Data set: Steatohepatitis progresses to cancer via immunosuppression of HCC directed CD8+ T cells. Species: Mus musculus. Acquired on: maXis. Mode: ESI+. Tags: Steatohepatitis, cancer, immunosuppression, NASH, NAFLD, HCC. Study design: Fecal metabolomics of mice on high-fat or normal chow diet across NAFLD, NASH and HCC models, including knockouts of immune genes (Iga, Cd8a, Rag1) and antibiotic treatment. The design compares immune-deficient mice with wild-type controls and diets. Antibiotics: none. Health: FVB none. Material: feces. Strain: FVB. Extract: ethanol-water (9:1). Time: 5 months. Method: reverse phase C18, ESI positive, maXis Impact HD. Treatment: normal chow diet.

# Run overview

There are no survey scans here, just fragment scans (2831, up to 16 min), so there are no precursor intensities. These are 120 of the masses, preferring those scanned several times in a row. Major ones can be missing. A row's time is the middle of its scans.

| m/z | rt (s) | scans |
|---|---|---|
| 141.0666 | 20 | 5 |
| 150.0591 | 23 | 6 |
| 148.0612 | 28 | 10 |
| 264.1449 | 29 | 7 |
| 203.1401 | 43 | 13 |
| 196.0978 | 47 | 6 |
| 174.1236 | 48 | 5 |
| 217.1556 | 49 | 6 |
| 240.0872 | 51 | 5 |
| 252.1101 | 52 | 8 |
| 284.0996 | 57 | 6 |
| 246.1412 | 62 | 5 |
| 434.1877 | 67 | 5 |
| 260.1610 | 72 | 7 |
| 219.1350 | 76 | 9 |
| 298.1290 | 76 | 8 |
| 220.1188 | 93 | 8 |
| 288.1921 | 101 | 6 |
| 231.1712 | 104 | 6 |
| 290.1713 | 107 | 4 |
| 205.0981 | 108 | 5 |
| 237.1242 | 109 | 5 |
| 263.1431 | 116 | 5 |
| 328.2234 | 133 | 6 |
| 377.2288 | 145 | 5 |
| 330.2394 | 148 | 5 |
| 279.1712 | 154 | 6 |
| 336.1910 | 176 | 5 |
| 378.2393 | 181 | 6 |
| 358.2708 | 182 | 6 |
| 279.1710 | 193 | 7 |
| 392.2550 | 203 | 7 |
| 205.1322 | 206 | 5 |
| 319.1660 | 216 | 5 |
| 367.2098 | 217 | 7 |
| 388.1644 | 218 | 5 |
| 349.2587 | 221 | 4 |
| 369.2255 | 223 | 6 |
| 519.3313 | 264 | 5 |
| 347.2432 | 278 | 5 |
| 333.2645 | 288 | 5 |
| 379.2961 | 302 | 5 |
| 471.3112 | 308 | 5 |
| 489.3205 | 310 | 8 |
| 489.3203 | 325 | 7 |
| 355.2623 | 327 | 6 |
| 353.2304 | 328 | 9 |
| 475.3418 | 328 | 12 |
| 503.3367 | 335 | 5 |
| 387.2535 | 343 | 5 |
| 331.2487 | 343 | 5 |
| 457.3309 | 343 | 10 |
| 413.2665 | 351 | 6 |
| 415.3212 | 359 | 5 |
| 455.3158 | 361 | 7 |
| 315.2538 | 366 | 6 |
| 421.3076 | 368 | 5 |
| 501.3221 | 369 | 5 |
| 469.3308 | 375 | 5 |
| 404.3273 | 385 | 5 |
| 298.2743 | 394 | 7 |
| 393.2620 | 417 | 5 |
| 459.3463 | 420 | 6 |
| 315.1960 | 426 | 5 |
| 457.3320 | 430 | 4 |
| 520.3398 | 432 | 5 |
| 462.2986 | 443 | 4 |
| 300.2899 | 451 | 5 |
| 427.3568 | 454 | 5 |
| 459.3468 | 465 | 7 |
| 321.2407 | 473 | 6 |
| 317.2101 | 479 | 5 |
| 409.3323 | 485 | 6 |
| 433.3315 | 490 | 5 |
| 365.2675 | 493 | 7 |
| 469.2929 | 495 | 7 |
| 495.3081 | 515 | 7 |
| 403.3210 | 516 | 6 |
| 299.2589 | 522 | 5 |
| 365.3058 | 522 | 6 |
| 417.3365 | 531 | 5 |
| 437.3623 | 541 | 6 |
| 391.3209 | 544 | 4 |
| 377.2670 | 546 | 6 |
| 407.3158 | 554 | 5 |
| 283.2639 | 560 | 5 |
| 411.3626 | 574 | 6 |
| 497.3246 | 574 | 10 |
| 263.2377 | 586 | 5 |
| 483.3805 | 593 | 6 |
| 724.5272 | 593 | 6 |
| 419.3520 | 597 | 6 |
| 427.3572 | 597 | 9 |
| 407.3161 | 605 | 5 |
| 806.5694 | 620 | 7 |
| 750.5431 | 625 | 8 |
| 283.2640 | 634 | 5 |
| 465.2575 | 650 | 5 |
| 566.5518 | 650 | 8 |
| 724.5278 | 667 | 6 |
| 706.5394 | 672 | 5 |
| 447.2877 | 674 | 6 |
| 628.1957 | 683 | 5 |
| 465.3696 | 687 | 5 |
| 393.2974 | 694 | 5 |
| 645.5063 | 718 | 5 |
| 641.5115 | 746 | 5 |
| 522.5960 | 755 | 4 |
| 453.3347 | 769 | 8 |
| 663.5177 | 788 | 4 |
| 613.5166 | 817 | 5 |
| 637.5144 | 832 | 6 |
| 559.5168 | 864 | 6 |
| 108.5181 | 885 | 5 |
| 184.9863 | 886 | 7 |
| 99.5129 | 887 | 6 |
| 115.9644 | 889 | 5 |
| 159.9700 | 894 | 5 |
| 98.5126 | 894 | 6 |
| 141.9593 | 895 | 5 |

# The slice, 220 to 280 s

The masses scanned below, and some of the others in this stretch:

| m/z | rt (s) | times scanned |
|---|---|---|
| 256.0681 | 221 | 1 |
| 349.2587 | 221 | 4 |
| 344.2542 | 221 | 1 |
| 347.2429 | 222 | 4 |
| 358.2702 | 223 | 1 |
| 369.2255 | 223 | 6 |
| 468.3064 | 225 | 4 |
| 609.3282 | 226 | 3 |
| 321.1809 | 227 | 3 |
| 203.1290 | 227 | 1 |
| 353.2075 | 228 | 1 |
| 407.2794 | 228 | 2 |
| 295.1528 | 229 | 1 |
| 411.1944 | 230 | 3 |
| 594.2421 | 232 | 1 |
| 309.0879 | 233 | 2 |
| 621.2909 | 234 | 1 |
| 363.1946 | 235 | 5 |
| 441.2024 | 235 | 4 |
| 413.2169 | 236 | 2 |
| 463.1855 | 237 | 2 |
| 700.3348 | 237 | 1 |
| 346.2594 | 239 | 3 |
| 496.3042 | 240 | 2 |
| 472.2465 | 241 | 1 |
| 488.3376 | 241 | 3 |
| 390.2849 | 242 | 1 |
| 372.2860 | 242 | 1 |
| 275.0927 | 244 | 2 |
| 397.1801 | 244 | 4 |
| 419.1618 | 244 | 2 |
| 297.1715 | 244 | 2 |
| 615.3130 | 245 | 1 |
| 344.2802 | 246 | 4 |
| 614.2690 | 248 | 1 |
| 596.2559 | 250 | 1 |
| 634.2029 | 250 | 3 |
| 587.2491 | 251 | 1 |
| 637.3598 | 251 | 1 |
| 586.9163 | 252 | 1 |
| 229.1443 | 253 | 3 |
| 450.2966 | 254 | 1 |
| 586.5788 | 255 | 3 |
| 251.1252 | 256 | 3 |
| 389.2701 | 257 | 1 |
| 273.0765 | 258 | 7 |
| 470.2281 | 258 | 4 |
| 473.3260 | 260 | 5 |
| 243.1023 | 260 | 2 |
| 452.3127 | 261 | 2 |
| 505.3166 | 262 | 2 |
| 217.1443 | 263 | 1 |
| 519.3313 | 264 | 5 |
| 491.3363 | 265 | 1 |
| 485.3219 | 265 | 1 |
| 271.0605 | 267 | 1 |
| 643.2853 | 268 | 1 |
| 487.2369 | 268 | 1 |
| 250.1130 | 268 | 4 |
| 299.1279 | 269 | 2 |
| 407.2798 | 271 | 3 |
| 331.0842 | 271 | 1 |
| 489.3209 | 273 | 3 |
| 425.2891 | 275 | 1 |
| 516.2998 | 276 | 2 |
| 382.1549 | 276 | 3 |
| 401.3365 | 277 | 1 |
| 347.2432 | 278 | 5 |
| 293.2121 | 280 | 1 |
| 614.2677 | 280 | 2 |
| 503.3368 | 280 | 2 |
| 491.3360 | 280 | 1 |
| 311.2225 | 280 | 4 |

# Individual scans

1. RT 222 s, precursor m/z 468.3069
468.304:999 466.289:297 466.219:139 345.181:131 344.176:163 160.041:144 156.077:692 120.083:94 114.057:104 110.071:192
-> Low-mass fragments fit 156.077 C6H10N3O2+.

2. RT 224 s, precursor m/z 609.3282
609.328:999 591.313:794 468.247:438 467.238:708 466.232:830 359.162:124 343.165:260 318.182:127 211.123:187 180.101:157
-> Composition C33H45N4O7+; not identified further. This scan alone may not settle the call.

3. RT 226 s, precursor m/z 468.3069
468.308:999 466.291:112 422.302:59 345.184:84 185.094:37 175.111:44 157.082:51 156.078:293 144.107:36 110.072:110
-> Best ion formula, uncertain: C24H42N3O6+.
Peaks:
110.072 C5H8N3+
156.078 C6H10N3O2+
175.111 C10H13N3+•
185.094 C8H13N2O3+
422.302 C23H40N3O4+ (loss of CH2O2)
468.308 precursor

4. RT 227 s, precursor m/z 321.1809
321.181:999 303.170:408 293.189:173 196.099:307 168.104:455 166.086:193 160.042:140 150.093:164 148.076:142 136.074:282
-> Composition C17H25N2O4+; not identified further. This scan alone may not settle the call.

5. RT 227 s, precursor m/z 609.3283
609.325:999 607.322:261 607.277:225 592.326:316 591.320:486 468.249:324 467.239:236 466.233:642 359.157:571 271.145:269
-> Precursor loses H2O to 591.320.

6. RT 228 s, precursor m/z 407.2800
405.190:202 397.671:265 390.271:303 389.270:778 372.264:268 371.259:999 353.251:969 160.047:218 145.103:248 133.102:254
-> Precursor loses H2O to 389.270, 2 H2O to 371.259, 3 H2O to 353.251. Low-mass fragments fit 145.103 C11H13+, 133.102 C10H13+.

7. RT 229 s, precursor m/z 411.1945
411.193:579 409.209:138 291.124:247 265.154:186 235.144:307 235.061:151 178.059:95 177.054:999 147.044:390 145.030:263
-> Composition C23H27N2O5+; not identified further. This scan alone may not settle the call.

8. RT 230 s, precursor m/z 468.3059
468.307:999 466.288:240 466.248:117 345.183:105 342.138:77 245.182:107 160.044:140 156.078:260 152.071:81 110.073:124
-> Best ion formula, uncertain: C24H42N3O6+. This scan alone may not settle the call.

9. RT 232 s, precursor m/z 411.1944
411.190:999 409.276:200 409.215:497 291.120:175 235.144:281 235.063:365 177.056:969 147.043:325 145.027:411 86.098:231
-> Low-mass fragments fit 86.098 C5H12N+. Often a marker: 86.098 (leucine or isoleucine immonium); isomers are possible.

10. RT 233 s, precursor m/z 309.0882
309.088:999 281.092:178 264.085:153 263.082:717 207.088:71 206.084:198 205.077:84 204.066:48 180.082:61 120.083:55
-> Likely formula C17H12N2O4 ([M+H]+, ion C17H13N2O4+). This scan alone may not settle the call.
Peaks:
180.082 C13H10N+ (loss of C4H3NO4)
204.066 C11H10NO3+ (loss of C6H3NO)
205.077 C14H9N2+ (loss of C3H4O4)
206.084 C14H10N2+•
263.082 C16H11N2O2+ (loss of CH2O2)
309.088 precursor
Chance of each structure for C17H12N2O4 [M+H]+:
34% Flazin, O=C(O)c1cc2c([nH]c3ccccc32)c(-c2ccc(CO)o2)n1
66% other

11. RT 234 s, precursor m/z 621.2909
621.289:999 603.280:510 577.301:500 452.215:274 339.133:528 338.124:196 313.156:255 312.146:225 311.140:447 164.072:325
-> Level 4: C35H42FN2O5P | [M+H]+.
Peaks:
577.301 C34H43FN2O3P+ (loss of CO2)
603.280 C35H41FN2O4P+ (loss of H2O)
621.289 precursor

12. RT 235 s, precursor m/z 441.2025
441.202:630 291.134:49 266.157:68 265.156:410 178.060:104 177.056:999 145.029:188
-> Neutral formula C24H28N2O6 ([M+H]+); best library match Diferuloyl putrescine, SMILES COc1cc(C=CC(=O)NCCCCNC(=O)C=Cc2ccc(O)c(OC)c2)ccc1O. (Benzenoids > Phenols).
Peaks:
145.029 C9H5O2+
177.056 C10H9O3+ feruloyl acylium
265.156 C14H21N2O3+ (*NCCCCNC(=O)C=Cc1ccc(O)c(OC)c1)
291.134 C15H19N2O4+ (*C(=O)NCCCCNC(=O)C=Cc1ccc(O)c(OC)c1)
441.202 precursor

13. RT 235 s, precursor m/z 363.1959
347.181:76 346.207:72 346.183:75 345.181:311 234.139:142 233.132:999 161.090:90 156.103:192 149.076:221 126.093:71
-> Best ion formula, uncertain: C24H27O3+.
Peaks:
233.132 C18H17+ (loss of C6H10O3)

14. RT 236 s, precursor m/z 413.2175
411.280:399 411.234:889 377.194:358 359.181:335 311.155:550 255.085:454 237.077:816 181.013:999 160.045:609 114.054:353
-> Best ion formula, uncertain: C21H33O8+. Much of the strong signal is not assigned to this ion.

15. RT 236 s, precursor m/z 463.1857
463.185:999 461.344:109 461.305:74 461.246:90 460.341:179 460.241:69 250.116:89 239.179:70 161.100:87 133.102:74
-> Elutes with scan 12, and together they fit one molecule, C24H28N2O6, as [M+H]+ there and [M+Na]+ here. The ion is then C24H28N2NaO6+.

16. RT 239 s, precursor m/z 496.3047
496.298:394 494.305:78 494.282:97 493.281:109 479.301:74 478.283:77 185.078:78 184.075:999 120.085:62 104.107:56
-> Likely formula C23H46NO8P ([M+H]+, ion C23H47NO8P+). Likely class: Glycerophospholipids.
Peaks:
104.107 C5H14NO+
184.075 C5H15NO4P+

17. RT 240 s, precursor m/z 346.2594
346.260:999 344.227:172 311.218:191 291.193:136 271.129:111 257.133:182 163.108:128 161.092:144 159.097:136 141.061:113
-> Best ion formula, uncertain: C18H36NO5+. This scan alone may not settle the call.

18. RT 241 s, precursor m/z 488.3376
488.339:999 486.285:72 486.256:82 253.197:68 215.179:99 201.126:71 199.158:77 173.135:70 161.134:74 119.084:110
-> Best ion formula, uncertain: C29H46NO5+.

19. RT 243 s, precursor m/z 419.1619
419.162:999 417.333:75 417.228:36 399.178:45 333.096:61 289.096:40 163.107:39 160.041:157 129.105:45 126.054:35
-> Composition C19H28N2NaO5S+; not identified further. This ion alone may not settle the call.

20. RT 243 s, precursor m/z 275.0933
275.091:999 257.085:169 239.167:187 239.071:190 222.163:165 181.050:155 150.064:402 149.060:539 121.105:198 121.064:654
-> Unassigned.

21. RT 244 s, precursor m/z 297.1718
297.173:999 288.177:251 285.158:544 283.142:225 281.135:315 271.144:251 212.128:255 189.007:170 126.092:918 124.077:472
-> Low-mass fragments fit 126.092 C7H12NO+, 124.077 C7H10NO+.

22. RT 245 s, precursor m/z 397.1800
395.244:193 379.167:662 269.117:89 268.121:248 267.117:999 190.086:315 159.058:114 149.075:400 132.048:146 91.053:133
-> Likely formula C19H28N2O5S ([M+H]+, ion C19H29N2O5S+).
Peaks:
132.048 C5H10NOS+
149.075 C5H13N2OS+
159.058 C6H11N2OS+
190.086 C11H12NO2+
267.117 C13H19N2O2S+ (loss of C6H10O3)
Chance of each structure for C19H28N2O5S [M+H]+:
22% CC(C)(CO)C(O)C(=O)NCCC(=O)NCCSC(=O)Cc1ccccc1 (in silico)
78% other

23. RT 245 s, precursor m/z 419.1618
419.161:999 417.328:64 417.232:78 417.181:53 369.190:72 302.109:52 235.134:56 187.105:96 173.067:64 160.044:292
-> Comes out with scan 22, and together they fit one molecule, C19H28N2O5S, as [M+H]+ there and [M+Na]+ here. So this ion is probably C19H28N2NaO5S+.

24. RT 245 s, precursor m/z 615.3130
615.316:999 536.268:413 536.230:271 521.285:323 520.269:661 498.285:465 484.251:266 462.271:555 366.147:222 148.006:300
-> Likely formula C33H44N4O6 ([M+Na]+, ion C33H44N4NaO6+). This scan alone may not settle the call.
Chance of each structure for C33H44N4O6 [M+Na]+:
43% Urobilinogen, CCC1=C(C)C(Cc2[nH]c(Cc3[nH]c(CC4NC(=O)C(C)=C4CC)c(C)c3CCC(=O)O)c(CCC(=O)O)c2C)NC1=O
4% CCC1=C(C)C(Cc2[nH]c(Cc3[nH]c(CC4NC(=O)C(CC)=C4C)c(C)c3CCC(=O)O)c(CCC(=O)O)c2C)NC1=O
53% other

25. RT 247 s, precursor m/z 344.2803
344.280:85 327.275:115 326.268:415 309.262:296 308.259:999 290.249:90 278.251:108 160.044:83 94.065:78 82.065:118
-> Composition C19H38NO4+; not identified further. This scan alone may not settle the call.

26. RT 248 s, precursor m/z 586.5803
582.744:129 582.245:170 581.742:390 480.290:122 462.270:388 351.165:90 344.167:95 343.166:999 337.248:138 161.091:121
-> Unknown.

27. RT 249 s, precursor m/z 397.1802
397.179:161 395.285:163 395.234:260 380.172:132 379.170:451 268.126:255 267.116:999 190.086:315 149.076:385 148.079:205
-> Best ion formula, uncertain: C19H29N2O5S+.
Peaks:
148.079 C6H14NOS+
149.076 C5H13N2OS+
190.086 C11H12NO2+
267.116 C13H19N2O2S+ (loss of C6H10O3)
268.126 C13H20N2O2S+•
379.170 C19H27N2O4S+ (loss of H2O)
397.179 precursor

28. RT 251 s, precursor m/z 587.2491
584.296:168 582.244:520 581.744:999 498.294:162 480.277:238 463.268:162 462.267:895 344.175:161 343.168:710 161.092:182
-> Low-mass fragments fit 161.092 C6H13N2O3+.

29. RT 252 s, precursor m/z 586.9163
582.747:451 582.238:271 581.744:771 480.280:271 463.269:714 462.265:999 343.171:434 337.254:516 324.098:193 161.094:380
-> No annotation.

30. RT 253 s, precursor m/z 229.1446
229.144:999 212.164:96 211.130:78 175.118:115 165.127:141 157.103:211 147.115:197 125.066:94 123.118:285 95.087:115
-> Best ion formula, uncertain: C12H21O4+.

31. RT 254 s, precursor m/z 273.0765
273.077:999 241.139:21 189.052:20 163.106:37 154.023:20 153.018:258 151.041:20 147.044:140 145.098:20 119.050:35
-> Composition C15H13O5+; not identified further.
Peaks:
119.050 C8H7O+ (loss of C7H6O4)
147.044 C9H7O2+ (loss of C6H6O3)
153.018 C7H5O4+ (loss of C8H8O)
273.077 precursor
Chance of each structure for C15H12O5 [M+H]+:
19% naringenin, O=C1CC(c2ccc(O)cc2)Oc2cc(O)cc(O)c21
9% Naringenin chalcone, O=C(C=Cc1ccc(O)cc1)c1c(O)cc(O)cc1O
7% 5,7,3'-Trihydroxyflavanone, O=C1CC(c2cccc(O)c2)Oc2cc(O)cc(O)c21
65% other

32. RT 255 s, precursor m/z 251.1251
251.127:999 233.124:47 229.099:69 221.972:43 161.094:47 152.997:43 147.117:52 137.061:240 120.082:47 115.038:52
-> Unknown.

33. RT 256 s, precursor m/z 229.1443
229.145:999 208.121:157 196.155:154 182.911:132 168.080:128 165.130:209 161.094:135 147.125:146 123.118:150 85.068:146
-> Best ion formula, uncertain: C12H21O4+. This scan alone may not settle the call. Much of the strong signal is not assigned to this ion.

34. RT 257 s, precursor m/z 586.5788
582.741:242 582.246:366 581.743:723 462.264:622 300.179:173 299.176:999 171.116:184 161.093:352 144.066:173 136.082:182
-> Low-mass fragments fit 161.093 C6H13N2O3+, 144.066 C6H10NO3+.

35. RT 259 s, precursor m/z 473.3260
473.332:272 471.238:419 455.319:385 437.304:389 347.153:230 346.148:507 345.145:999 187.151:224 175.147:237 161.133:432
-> Best ion formula, uncertain: C29H45O5+. Much of the strong signal is not assigned to this ion.

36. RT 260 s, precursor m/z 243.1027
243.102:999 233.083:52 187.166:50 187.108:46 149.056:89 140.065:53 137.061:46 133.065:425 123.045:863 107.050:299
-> Composition C15H15O3+; not identified further. This scan alone may not settle the call.
Peaks:
107.050 C7H7O+ (loss of C8H8O2)
123.045 C7H7O2+ (loss of C8H8O)
133.065 C9H9O+ (loss of C6H6O2)
243.102 precursor
Chance of each structure for C15H14O3 [M+H]+:
20% Equol, Oc1ccc(C2COc3cc(O)ccc3C2)cc1
80% other

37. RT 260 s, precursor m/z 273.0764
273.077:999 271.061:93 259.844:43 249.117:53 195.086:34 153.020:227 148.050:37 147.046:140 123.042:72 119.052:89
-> Composition C15H13O5+; not identified further.

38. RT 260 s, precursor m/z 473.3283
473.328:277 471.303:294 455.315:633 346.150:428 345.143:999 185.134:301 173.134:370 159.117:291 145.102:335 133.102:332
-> Best ion formula, uncertain: C29H45O5+.

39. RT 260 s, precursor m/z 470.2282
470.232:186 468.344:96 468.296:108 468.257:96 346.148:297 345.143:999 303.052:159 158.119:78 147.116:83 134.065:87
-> Low-mass fragments fit 158.119 C8H16NO2+.

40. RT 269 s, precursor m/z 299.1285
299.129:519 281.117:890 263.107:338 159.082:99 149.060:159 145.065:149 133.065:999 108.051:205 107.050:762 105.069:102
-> Tentative: Enterolactone (C18H18O4, [M+H]+), O=C1OCC(Cc2cccc(O)c2)C1Cc1cccc(O)c1, or a close isomer. Class: Lignans, neolignans and related compounds / Furanoid lignans.
Peaks:
107.050 C7H7O+ (loss of C11H12O3)
133.065 C9H9O+ (loss of C9H10O3)
145.065 C10H9O+ (loss of C8H10O3)
149.060 C9H9O2+ (loss of C9H10O2)
159.082 C11H11O+ (loss of C7H8O3)
263.107 C18H15O2+ (loss of 2 H2O)
281.117 C18H17O3+ (loss of H2O)
299.129 precursor

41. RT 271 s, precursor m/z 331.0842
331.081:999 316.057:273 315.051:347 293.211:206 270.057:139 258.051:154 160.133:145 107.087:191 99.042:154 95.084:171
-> Low-mass fragments fit 107.087 C8H11+.

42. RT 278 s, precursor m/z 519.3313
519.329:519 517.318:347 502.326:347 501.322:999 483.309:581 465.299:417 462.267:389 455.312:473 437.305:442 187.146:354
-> Precursor loses H2O to 501.322, 3 H2O to 465.299.

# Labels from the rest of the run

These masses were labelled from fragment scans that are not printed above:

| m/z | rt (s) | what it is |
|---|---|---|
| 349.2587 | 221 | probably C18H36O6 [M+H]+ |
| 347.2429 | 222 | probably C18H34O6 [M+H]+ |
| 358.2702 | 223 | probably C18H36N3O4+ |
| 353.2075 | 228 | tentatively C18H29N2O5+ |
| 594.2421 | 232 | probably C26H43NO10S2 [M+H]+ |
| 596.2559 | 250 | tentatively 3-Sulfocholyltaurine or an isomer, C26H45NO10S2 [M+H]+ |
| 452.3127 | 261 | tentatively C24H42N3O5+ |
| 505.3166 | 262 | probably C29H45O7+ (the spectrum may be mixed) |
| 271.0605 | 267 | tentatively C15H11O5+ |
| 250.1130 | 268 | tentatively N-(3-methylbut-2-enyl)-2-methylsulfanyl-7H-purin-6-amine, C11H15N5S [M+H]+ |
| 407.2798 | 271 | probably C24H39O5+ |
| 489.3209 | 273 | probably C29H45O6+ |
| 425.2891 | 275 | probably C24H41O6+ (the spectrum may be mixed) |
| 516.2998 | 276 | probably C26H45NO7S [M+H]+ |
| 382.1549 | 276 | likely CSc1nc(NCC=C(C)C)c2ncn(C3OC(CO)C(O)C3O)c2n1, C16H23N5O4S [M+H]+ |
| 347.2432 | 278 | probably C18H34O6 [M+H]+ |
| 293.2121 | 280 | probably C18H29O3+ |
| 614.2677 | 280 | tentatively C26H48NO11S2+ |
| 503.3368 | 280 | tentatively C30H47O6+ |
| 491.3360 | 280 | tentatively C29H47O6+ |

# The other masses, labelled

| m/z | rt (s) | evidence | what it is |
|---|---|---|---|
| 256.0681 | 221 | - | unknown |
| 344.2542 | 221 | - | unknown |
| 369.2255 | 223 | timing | probably [M+Na]+ of the molecule that gives 347.2429 (C18H34O6) |
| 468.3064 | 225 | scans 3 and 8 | tentatively C24H42N3O6+ |
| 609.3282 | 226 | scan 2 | probably C33H45N4O7+ |
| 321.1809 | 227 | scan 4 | probably C17H25N2O4+ |
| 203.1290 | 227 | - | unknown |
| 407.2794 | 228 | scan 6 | unknown |
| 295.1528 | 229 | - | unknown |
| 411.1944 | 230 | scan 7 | probably C23H27N2O5+ |
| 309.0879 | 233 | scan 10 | probably C17H12N2O4 [M+H]+ |
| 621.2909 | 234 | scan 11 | probably C35H42FN2O5P [M+H]+ |
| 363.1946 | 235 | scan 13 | tentatively C24H27O3+ |
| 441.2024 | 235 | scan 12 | putatively Diferuloyl putrescine, C24H28N2O6 [M+H]+ |
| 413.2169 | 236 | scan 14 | tentatively C21H33O8+ (the spectrum may be mixed) |
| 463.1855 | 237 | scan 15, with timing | probably [M+Na]+ of the molecule that gives 441.2024 (putatively Diferuloyl putrescine) |
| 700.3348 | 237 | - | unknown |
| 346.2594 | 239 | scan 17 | tentatively C18H36NO5+ |
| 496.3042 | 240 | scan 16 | probably C23H46NO8P [M+H]+ |
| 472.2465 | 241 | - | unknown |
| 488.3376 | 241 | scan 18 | tentatively C29H46NO5+ |
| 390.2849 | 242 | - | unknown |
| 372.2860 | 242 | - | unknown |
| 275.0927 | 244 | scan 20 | unknown |
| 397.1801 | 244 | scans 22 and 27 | probably C19H28N2O5S [M+H]+ |
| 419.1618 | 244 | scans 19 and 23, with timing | probably [M+Na]+ of the molecule that gives 397.1801 (C19H28N2O5S) |
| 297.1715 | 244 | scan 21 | unknown |
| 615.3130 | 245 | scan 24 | probably C33H44N4O6 [M+Na]+ |
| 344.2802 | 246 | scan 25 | probably C19H38NO4+ |
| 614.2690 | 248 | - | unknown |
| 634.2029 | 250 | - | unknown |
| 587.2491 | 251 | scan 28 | unknown |
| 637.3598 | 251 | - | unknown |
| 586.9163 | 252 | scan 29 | unknown |
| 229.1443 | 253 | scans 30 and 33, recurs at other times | tentatively C12H21O4+ (perhaps background, or a peak's tail) |
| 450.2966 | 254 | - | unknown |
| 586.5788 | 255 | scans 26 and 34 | unknown |
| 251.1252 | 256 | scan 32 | unknown |
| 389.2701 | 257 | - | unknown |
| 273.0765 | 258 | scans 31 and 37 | C15H13O5+ |
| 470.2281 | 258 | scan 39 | unknown |
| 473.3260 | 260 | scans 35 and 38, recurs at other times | tentatively C29H45O5+ (the spectrum may be mixed) (perhaps background, or a peak's tail) |
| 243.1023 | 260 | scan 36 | probably C15H15O3+ |
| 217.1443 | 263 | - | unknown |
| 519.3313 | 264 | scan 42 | unknown |
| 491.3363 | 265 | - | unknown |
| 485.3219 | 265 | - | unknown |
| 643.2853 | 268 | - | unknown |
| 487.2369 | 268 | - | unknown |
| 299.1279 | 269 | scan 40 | tentatively Enterolactone or an isomer, C18H18O4 [M+H]+ |
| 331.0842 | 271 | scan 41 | unknown |
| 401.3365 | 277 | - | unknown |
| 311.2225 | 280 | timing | probably [M+H-2H2O]+ of the molecule that gives 347.2432 (C18H34O6) |

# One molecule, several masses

- At 222 s, 2 masses probably come from one molecule, C18H34O6: 347.2429 [M+H]+ and 369.2255 [M+Na]+.
- At 235 s, 2 masses probably come from one molecule, putatively Diferuloyl putrescine (C24H28N2O6): 441.2024 [M+H]+ and 463.1855 [M+Na]+.
- At 244 s, 2 masses probably come from one molecule, C19H28N2O5S: 397.1801 [M+H]+ and 419.1618 [M+Na]+.
- At 278 s, 2 masses probably come from one molecule, C18H34O6: 347.2432 [M+H]+ and 311.2225 [M+H-2H2O]+.